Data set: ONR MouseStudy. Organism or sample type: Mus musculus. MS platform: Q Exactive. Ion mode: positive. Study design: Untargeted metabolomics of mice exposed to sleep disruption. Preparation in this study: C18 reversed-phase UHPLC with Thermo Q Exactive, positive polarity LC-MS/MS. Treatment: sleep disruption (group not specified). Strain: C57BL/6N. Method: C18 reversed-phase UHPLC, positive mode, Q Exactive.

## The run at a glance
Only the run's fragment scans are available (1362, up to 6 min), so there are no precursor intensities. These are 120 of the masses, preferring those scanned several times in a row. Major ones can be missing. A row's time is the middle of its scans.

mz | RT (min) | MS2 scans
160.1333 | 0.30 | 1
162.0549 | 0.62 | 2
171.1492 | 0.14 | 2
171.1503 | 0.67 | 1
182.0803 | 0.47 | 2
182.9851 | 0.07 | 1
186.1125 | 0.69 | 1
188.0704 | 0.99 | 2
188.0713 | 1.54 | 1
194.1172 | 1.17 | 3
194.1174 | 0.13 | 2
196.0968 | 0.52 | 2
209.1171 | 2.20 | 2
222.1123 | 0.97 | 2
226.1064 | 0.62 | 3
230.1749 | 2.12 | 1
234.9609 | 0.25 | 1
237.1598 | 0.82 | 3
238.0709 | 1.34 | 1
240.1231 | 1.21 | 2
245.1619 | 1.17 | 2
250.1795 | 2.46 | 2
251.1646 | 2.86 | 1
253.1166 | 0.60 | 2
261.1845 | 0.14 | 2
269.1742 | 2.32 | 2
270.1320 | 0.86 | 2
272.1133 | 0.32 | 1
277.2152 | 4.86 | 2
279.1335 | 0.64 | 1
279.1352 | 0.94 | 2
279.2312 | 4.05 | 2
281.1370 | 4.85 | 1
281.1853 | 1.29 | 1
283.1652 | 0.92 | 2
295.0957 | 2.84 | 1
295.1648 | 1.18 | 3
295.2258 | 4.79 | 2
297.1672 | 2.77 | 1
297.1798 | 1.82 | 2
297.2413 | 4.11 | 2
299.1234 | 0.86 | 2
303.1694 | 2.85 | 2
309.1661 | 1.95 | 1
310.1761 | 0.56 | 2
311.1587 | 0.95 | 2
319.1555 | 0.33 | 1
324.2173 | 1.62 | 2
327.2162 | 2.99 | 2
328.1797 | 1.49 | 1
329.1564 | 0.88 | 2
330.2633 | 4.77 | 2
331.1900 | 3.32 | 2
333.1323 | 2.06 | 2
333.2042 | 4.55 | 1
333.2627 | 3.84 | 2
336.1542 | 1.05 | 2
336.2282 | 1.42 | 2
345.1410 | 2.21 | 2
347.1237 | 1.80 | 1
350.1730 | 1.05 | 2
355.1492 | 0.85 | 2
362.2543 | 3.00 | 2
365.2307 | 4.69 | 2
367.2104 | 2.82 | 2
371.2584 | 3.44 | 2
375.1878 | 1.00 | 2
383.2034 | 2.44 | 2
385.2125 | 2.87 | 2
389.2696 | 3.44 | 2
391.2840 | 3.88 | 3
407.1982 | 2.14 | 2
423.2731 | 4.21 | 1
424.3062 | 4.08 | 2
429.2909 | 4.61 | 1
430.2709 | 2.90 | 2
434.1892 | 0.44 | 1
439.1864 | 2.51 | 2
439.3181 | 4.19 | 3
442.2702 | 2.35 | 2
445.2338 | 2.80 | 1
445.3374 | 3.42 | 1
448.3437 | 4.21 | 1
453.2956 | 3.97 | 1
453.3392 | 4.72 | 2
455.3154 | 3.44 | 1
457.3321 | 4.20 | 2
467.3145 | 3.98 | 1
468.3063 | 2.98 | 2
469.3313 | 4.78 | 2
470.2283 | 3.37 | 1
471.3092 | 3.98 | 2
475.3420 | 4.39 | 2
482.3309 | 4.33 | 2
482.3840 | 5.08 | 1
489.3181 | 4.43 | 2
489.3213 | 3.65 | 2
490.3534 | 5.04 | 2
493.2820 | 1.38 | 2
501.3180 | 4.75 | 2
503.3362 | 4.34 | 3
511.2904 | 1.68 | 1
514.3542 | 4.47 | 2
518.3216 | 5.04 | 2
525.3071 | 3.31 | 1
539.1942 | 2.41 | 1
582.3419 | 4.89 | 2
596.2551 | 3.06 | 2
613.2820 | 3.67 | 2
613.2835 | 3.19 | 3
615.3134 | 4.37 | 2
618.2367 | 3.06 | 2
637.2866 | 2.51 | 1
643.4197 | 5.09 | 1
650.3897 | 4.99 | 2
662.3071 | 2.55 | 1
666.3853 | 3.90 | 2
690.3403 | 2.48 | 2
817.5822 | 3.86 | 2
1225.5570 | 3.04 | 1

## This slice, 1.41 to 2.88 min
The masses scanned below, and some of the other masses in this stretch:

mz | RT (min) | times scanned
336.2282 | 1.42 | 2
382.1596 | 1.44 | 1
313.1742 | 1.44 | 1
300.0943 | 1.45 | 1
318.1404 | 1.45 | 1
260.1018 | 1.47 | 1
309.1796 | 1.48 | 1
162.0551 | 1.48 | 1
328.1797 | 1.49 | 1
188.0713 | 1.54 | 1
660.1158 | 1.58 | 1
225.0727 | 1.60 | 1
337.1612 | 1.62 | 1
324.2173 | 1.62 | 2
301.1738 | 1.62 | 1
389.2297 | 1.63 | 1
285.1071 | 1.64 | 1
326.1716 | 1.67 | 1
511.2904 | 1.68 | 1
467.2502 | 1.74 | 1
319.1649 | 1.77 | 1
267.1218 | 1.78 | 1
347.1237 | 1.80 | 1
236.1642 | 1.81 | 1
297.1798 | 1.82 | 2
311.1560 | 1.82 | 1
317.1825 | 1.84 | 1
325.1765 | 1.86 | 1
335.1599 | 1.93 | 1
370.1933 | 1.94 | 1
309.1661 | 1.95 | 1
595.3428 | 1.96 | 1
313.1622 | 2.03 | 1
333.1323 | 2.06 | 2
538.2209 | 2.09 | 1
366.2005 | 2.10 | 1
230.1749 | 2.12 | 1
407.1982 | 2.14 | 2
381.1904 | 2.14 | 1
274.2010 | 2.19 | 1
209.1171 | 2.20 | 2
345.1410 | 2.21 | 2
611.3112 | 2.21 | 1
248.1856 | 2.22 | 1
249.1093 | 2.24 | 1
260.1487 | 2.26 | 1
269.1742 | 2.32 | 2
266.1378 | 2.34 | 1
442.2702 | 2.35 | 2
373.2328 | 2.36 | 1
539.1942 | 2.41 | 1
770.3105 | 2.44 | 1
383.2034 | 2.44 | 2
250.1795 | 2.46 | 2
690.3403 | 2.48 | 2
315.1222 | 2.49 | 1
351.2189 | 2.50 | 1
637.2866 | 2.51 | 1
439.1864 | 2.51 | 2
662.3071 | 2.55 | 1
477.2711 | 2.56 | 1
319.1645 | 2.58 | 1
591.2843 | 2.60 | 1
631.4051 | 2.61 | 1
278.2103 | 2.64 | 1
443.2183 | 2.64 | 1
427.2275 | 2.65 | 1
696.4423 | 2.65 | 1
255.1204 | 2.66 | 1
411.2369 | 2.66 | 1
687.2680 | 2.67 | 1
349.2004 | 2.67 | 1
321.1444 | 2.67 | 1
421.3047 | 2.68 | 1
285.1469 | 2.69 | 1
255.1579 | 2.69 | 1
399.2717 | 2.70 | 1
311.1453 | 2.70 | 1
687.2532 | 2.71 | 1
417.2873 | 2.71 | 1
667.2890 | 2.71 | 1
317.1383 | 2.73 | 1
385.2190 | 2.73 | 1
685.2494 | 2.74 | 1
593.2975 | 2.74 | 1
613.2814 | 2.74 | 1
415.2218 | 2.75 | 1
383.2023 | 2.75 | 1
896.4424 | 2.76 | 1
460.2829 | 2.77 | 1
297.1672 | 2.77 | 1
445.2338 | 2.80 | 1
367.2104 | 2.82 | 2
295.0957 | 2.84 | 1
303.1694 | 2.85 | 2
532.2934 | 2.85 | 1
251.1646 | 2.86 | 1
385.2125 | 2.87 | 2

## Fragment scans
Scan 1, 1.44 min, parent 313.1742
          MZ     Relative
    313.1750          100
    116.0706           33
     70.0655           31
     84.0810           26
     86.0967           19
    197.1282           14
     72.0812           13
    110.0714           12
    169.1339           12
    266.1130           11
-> Fragments with one fitting formula: 116.0706 C5H10NO2+, 86.0967 C5H12N+, 84.0810 C5H10N+, 72.0812 C4H10N+, 70.0655 C4H8N+. Formula candidates: C15H25N2O5+, score 0.42.

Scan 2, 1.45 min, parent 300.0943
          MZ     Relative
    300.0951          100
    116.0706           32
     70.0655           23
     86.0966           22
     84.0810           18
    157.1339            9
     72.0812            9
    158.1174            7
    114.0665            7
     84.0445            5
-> Fragments with one fitting formula: 116.0706 C5H10NO2+, 86.0966 C5H12N+, 84.0810 C5H10N+, 84.0445 C4H6NO+, 72.0812 C4H10N+, 70.0655 C4H8N+.

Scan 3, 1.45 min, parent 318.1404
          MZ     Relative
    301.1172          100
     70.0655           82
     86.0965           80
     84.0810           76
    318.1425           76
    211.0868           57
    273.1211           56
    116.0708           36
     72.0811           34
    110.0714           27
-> Formula candidates: C14H21N3NaO4+, score 0.52. If right, neutral C14H21N3O4, [M+Na]+. Assuming C14H21N3NaO4+: fragment formulas: 301.1172 C14H18N2NaO4+, 273.1211 C13H18N2NaO3+, 211.0868 C13H11N2O+, 116.0708 C5H10NO2+, 110.0714 C5H8N3+, 86.0965 C5H12N+, 84.0810 C5H10N+, 72.0811 C4H10N+, 70.0655 C4H8N+.

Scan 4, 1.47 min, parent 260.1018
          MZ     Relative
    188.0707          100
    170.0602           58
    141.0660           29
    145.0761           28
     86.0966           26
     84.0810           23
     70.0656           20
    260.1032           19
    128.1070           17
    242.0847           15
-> Tentative composition C13H14N3O3+. A better scan would help confirm this.
Assigned peaks: 260.1032 C13H14N3O3+ (precursor); 188.0707 C11H10NO2+ loss of C2H4N2O; 170.0602 C11H8NO+ loss of C2H6N2O2; 145.0761 C9H9N2+; 141.0660 C6H9N2O2+; 84.0810 C5H10N+; 70.0656 C4H8N+

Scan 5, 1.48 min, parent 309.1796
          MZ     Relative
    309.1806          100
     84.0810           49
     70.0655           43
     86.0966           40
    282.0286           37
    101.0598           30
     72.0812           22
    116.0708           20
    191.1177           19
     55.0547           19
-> Tentative composition C16H25N2O4+.
Assigned peaks: 309.1806 C16H25N2O4+ (precursor); 191.1177 C11H15N2O+; 116.0708 C5H10NO2+; 101.0598 C5H9O2+; 86.0966 C5H12N+; 84.0810 C5H10N+; 72.0812 C4H10N+; 70.0655 C4H8N+; 55.0547 C4H7+

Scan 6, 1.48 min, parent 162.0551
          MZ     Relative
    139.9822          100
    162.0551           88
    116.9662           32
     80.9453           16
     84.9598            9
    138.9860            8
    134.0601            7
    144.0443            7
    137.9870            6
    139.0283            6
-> Tentative composition C9H8NO2+. May be an in-source fragment. Much of the strong signal is not assigned to this ion.

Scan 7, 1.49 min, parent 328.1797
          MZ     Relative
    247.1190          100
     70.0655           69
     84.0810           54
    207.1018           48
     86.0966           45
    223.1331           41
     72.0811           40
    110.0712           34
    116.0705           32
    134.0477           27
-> Fragments with one fitting formula: 116.0705 C5H10NO2+, 86.0966 C5H12N+, 84.0810 C5H10N+, 72.0811 C4H10N+, 70.0655 C4H8N+.

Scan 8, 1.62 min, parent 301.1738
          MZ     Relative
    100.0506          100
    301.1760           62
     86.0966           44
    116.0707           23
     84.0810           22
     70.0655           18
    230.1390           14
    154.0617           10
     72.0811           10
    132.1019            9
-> Likely formula C14H24N2O5 ([M+H]+, ion C14H25N2O5+). Class: Carboxylic acids and derivatives.
Assigned peaks: 301.1760 C14H25N2O5+ (precursor); 230.1390 C11H20NO4+ loss of C3H5NO; 154.0617 C8H10O3+•; 132.1019 C6H14NO2+; 116.0707 C5H10NO2+; 86.0966 C5H12N+; 84.0810 C5H10N+; 72.0811 C4H10N+; 70.0655 C4H8N+

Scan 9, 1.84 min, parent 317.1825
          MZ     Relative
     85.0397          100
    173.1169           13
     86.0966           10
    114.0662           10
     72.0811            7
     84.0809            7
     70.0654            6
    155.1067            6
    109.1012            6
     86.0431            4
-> Formula candidates: C13H25N4O5+, score 0.72. If right, neutral C13H24N4O5, [M+H]+. Assuming C13H25N4O5+: assigned product ions: 173.1169 C9H17O3+, 155.1067 C9H15O2+, 114.0662 C4H8N3O+, 109.1012 C8H13+, 86.0966 C5H12N+, 85.0397 C3H5N2O+, 84.0809 C5H10N+, 72.0811 C4H10N+, 70.0654 C4H8N+.

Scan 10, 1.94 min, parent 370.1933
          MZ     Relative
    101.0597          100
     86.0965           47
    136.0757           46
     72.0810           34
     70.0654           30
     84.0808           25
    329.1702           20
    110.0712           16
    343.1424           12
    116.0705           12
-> Fragments with one fitting formula: 116.0705 C5H10NO2+, 86.0965 C5H12N+, 84.0808 C5H10N+, 72.0810 C4H10N+, 70.0654 C4H8N+.

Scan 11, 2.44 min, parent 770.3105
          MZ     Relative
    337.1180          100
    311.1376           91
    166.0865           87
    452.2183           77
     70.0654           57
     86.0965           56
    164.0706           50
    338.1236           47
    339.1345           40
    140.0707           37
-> Fragments with one fitting formula: 86.0965 C5H12N+, 70.0654 C4H8N+.

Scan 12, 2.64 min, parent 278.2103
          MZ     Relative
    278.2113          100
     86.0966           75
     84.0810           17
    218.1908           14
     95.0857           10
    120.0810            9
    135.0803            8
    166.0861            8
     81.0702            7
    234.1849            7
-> Tentative composition C17H28NO2+.
Assigned peaks: 278.2113 C17H28NO2+ (precursor); 234.1849 C15H24NO+ loss of C2H4O; 218.1908 C15H24N+ loss of C2H4O2; 166.0861 C9H12NO2+; 135.0803 C9H11O+; 120.0810 C8H10N+; 95.0857 C7H11+; 86.0966 C5H12N+; 84.0810 C5H10N+; 81.0702 C6H9+

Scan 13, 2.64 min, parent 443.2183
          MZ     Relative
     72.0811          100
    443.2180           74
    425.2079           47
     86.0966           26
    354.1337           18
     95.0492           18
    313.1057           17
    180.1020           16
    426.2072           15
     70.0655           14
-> Tentative composition C24H31N2O6+.
Assigned peaks: 443.2180 C24H31N2O6+ (precursor); 425.2079 C24H29N2O5+ loss of H2O; 354.1337 C20H20NO5+ loss of C4H11NO; 313.1057 C18H17O5+; 180.1020 C10H14NO2+; 95.0492 C6H7O+; 86.0966 C5H12N+; 72.0811 C4H10N+; 70.0655 C4H8N+

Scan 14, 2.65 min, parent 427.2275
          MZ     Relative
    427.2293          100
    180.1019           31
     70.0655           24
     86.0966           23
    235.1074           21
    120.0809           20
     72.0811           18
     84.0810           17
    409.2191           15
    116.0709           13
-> Tentative composition C18H31N6O6+. This spectrum alone may not be enough to confirm it.
Assigned peaks: 427.2293 C18H31N6O6+ (precursor); 409.2191 C18H29N6O5+ loss of H2O; 235.1074 C12H15N2O3+; 180.1019 C10H14NO2+; 120.0809 C8H10N+; 116.0709 C5H10NO2+; 86.0966 C5H12N+; 84.0810 C5H10N+; 72.0811 C4H10N+; 70.0655 C4H8N+

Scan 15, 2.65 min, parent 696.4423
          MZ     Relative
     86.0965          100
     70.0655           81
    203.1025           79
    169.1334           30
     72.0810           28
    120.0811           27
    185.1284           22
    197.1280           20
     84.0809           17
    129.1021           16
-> Tentative composition C30H66NO16+. A better scan would help confirm this.

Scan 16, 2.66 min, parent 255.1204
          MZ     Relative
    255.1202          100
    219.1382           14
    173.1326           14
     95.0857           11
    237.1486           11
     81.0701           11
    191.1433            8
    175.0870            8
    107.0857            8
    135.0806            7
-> Fragments with one fitting formula: 95.0857 C7H11+, 81.0701 C6H9+.

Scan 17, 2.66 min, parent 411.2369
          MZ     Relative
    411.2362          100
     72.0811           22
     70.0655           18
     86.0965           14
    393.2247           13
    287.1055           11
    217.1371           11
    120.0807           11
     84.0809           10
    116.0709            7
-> Losses from the precursor: H2O to 393.2247. Fragments with one fitting formula: 120.0807 C8H10N+, 116.0709 C5H10NO2+, 86.0965 C5H12N+, 84.0809 C5H10N+, 72.0811 C4H10N+, 70.0655 C4H8N+.

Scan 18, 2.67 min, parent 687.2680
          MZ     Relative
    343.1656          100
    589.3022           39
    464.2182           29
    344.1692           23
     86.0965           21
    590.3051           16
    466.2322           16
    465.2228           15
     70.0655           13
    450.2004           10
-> Fragments with one fitting formula: 86.0965 C5H12N+, 70.0655 C4H8N+.

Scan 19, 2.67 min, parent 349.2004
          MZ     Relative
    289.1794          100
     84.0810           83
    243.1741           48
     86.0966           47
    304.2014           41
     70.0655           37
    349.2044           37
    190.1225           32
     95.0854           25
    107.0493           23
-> Losses from the precursor: C2H4O2 to 289.1794. Fragments with one fitting formula: 95.0854 C7H11+, 86.0966 C5H12N+, 84.0810 C5H10N+, 70.0655 C4H8N+.

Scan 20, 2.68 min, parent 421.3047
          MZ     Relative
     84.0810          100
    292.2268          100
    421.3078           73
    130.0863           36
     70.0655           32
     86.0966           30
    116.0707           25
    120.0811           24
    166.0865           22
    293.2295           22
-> Fragments with one fitting formula: 120.0811 C8H10N+, 116.0707 C5H10NO2+, 86.0966 C5H12N+, 84.0810 C5H10N+, 70.0655 C4H8N+. Formula candidates: C24H41N2O4+, score 0.38.

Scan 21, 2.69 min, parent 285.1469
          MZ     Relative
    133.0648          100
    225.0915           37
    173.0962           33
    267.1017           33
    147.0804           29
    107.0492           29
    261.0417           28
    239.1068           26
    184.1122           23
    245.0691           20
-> Unassigned.

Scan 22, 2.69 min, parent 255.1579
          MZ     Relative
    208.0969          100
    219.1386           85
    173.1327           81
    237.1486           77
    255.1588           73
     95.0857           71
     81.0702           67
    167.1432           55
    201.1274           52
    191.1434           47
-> Losses from the precursor: H2O to 237.1486, 3 H2O to 201.1274, CH2O2 + H2O to 191.1434. Fragments with one fitting formula: 95.0857 C7H11+, 81.0702 C6H9+.

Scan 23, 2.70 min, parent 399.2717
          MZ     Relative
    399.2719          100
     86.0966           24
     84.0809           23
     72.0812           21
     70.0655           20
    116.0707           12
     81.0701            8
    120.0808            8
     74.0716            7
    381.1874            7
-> Fragments with one fitting formula: 120.0808 C8H10N+, 116.0707 C5H10NO2+, 86.0966 C5H12N+, 84.0809 C5H10N+, 81.0701 C6H9+, 74.0716 C2H8N3+, 72.0812 C4H10N+, 70.0655 C4H8N+. Formula candidates: C18H35N6O4+, score 0.10.

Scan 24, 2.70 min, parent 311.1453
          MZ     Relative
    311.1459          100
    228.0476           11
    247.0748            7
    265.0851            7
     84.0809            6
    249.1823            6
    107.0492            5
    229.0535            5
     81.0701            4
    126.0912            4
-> Fragments with one fitting formula: 84.0809 C5H10N+, 81.0701 C6H9+.

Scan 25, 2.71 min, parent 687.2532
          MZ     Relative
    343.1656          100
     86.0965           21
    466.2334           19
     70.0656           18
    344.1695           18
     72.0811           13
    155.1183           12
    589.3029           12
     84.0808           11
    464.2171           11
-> Fragments with one fitting formula: 86.0965 C5H12N+, 84.0808 C5H10N+, 72.0811 C4H10N+, 70.0656 C4H8N+.

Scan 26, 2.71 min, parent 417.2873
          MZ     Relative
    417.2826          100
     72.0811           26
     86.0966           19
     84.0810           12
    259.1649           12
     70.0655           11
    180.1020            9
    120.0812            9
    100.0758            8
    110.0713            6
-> Fragments with one fitting formula: 120.0812 C8H10N+, 86.0966 C5H12N+, 84.0810 C5H10N+, 72.0811 C4H10N+, 70.0655 C4H8N+. Formula candidates: C21H42N2O4P+, score 0.22.

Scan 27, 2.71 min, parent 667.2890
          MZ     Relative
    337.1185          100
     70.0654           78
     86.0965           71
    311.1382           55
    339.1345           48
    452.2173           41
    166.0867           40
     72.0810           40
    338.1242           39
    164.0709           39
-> Fragments with one fitting formula: 86.0965 C5H12N+, 72.0810 C4H10N+, 70.0654 C4H8N+.

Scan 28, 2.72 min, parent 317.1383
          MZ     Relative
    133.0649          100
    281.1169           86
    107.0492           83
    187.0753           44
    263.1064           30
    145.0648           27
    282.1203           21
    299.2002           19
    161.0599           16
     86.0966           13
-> Losses from the precursor: 2 H2O to 281.1169, 3 H2O to 263.1064. Fragments with one fitting formula: 86.0966 C5H12N+.

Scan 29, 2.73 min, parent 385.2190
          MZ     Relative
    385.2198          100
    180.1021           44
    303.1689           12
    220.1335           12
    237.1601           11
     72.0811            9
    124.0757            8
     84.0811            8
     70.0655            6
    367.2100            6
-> Losses from the precursor: H2O to 367.2100. Fragments with one fitting formula: 84.0811 C5H10N+, 72.0811 C4H10N+, 70.0655 C4H8N+.

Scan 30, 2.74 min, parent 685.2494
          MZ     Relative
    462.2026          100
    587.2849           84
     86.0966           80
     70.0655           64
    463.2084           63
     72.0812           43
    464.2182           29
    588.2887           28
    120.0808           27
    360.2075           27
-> Tentative composition C33H41N4O10S+. Class: Tetrapyrroles and derivatives.
Assigned peaks: 587.2849 C33H39N4O6+ loss of H2O4S; 360.2075 C23H26N3O+; 120.0808 C8H10N+; 86.0966 C5H12N+; 72.0812 C4H10N+; 70.0655 C4H8N+

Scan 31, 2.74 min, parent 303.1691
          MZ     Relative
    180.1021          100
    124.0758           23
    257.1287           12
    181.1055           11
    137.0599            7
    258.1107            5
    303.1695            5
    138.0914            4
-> Tentative composition C17H23N2O3+.
Assigned peaks: 303.1695 C17H23N2O3+ (precursor); 257.1287 C15H17N2O2+ loss of C2H6O; 180.1021 C10H14NO2+; 138.0914 C8H12NO+; 137.0599 C8H9O2+; 124.0758 C7H10NO+

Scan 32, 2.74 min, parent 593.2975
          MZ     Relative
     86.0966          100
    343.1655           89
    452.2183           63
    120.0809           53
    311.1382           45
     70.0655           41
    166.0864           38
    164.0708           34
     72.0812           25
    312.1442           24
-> Likely formula C32H40N4O7 ([M+H]+, ion C32H41N4O7+). Class: Tetrapyrroles and derivatives. A better scan would help confirm this.
Assigned peaks: 452.2183 C25H30N3O5+; 343.1655 C19H23N2O4+; 312.1442 C15H22NO6+; 311.1382 C18H19N2O3+; 166.0864 C9H12NO2+; 164.0708 C9H10NO2+; 120.0809 C8H10N+; 86.0966 C5H12N+; 72.0812 C4H10N+; 70.0655 C4H8N+

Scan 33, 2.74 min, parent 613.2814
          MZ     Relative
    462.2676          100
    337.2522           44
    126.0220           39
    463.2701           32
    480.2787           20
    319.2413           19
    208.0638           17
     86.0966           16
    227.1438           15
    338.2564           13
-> [M+NH4]+ of C26H45NO10S2; a weak lead is 3-Sulfocholyltaurine, CC(CCC(=O)NCCS(=O)(=O)O)C1CCC2C3C(O)CC4CC(OS(=O)(=O)O)CCC4(C)C3CC(O)C12C or something close to it.
Assigned peaks: 227.1438 C16H19O+; 208.0638 C7H14NO4S+; 126.0220 C2H8NO3S+; 86.0966 C5H12N+
Chance of each structure for C26H45NO10S2 [M+NH4]+: 28% 3-Sulfocholyltaurine, CC(CCC(=O)NCCS(=O)(=O)O)C1CCC2C3C(O)CC4CC(OS(=O)(=O)O)CCC4(C)C3CC(O)C12C; 14% CC(CCC(=O)NCCS(=O)(=O)O)C1CCC2C3C(OS(=O)(=O)O)CC4CC(O)CCC4(C)C3CC(O)C12C; 3% CC(CCC(=O)NCCS(=O)(=O)O)C1CCC2C3C(O)CC4CC(O)CCC4(C)C3CC(OS(=O)(=O)O)C12C (in silico); 55% other

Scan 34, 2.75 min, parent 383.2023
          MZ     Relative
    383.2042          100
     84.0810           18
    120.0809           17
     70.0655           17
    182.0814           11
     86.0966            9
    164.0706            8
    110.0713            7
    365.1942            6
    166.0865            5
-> Fragments with one fitting formula: 120.0809 C8H10N+, 86.0966 C5H12N+, 84.0810 C5H10N+, 70.0655 C4H8N+.

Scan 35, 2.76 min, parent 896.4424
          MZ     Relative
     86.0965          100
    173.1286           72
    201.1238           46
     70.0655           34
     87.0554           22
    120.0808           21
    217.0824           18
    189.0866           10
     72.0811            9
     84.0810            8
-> Tentative composition C39H62N9O15+.
Assigned peaks: 201.1238 C9H17N2O3+; 189.0866 C7H13N2O4+; 173.1286 C8H17N2O2+; 120.0808 C8H10N+; 87.0554 C3H7N2O+; 86.0965 C5H12N+; 84.0810 C5H10N+; 72.0811 C4H10N+; 70.0655 C4H8N+

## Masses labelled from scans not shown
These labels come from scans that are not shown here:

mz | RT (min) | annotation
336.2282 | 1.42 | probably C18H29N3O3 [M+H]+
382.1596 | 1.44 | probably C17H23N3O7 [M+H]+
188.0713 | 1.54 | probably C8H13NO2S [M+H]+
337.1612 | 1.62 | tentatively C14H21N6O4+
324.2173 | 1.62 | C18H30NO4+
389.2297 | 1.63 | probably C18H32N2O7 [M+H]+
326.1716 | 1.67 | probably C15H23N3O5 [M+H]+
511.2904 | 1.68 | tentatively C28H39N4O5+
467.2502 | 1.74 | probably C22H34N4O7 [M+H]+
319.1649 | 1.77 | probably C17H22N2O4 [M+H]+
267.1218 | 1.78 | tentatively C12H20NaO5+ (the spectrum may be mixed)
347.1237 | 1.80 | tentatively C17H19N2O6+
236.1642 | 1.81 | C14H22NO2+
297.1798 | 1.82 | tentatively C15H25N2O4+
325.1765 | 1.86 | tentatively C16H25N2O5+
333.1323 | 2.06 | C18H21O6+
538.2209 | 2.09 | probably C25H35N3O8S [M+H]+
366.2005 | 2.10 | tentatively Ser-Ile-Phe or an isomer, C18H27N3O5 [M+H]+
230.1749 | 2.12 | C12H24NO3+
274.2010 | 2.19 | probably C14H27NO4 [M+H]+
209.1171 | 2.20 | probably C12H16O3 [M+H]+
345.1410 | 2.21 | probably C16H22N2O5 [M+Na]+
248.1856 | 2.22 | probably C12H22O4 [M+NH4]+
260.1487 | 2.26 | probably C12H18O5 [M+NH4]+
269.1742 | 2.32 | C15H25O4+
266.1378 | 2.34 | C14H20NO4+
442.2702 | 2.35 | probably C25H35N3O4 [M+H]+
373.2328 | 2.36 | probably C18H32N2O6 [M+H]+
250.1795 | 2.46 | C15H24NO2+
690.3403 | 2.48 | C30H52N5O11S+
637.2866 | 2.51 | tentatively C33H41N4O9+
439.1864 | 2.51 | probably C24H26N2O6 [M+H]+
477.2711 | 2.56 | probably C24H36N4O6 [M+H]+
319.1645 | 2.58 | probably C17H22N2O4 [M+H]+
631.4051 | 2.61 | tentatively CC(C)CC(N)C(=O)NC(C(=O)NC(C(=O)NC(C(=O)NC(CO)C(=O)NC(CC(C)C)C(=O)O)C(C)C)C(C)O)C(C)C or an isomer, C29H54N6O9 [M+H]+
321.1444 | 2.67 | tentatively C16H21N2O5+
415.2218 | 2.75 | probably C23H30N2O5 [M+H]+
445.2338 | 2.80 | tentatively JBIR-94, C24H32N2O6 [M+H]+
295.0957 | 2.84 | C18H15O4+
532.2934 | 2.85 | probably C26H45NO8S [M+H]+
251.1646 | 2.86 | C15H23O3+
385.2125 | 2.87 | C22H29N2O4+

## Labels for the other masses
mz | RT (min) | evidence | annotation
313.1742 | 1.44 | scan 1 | not assigned
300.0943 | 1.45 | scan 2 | not assigned
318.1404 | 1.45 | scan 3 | not assigned
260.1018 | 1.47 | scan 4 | tentatively C13H14N3O3+
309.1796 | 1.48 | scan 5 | tentatively C16H25N2O4+
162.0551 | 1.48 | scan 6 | tentatively C9H8NO2+ (the spectrum may be mixed)
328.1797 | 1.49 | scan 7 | not assigned
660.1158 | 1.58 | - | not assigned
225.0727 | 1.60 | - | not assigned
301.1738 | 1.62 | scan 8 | probably C14H24N2O5 [M+H]+
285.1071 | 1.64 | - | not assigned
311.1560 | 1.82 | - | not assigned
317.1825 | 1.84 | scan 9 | not assigned
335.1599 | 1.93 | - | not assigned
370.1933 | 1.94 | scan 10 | not assigned
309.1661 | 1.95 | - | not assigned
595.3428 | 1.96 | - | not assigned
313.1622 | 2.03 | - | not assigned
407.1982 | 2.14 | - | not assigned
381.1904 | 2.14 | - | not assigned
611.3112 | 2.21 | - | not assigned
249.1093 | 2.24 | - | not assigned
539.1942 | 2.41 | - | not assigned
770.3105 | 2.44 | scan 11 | not assigned
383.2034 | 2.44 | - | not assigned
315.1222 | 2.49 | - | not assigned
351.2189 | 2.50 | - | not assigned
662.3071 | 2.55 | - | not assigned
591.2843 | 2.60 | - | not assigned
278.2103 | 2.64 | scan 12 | tentatively C17H28NO2+
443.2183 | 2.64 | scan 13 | tentatively C24H31N2O6+
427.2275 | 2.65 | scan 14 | tentatively C18H31N6O6+
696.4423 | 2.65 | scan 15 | tentatively C30H66NO16+
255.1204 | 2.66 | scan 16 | not assigned
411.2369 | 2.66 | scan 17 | not assigned
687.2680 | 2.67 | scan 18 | not assigned
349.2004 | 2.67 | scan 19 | not assigned
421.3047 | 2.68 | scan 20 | not assigned
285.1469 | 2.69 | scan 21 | not assigned
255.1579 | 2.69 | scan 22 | not assigned
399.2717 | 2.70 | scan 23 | not assigned
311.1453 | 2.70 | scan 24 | not assigned
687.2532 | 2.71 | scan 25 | not assigned
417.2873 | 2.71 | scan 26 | not assigned
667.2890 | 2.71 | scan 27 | not assigned
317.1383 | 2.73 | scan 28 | not assigned
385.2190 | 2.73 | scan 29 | not assigned
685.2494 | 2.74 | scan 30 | tentatively C33H41N4O10S+
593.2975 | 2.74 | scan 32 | probably C32H40N4O7 [M+H]+
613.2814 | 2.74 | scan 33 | tentatively 3-Sulfocholyltaurine or an isomer, C26H45NO10S2 [M+NH4]+
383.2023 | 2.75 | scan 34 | not assigned
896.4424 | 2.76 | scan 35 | tentatively C39H62N9O15+
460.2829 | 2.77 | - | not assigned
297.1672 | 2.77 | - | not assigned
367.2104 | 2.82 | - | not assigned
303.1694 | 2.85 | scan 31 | tentatively C17H23N2O3+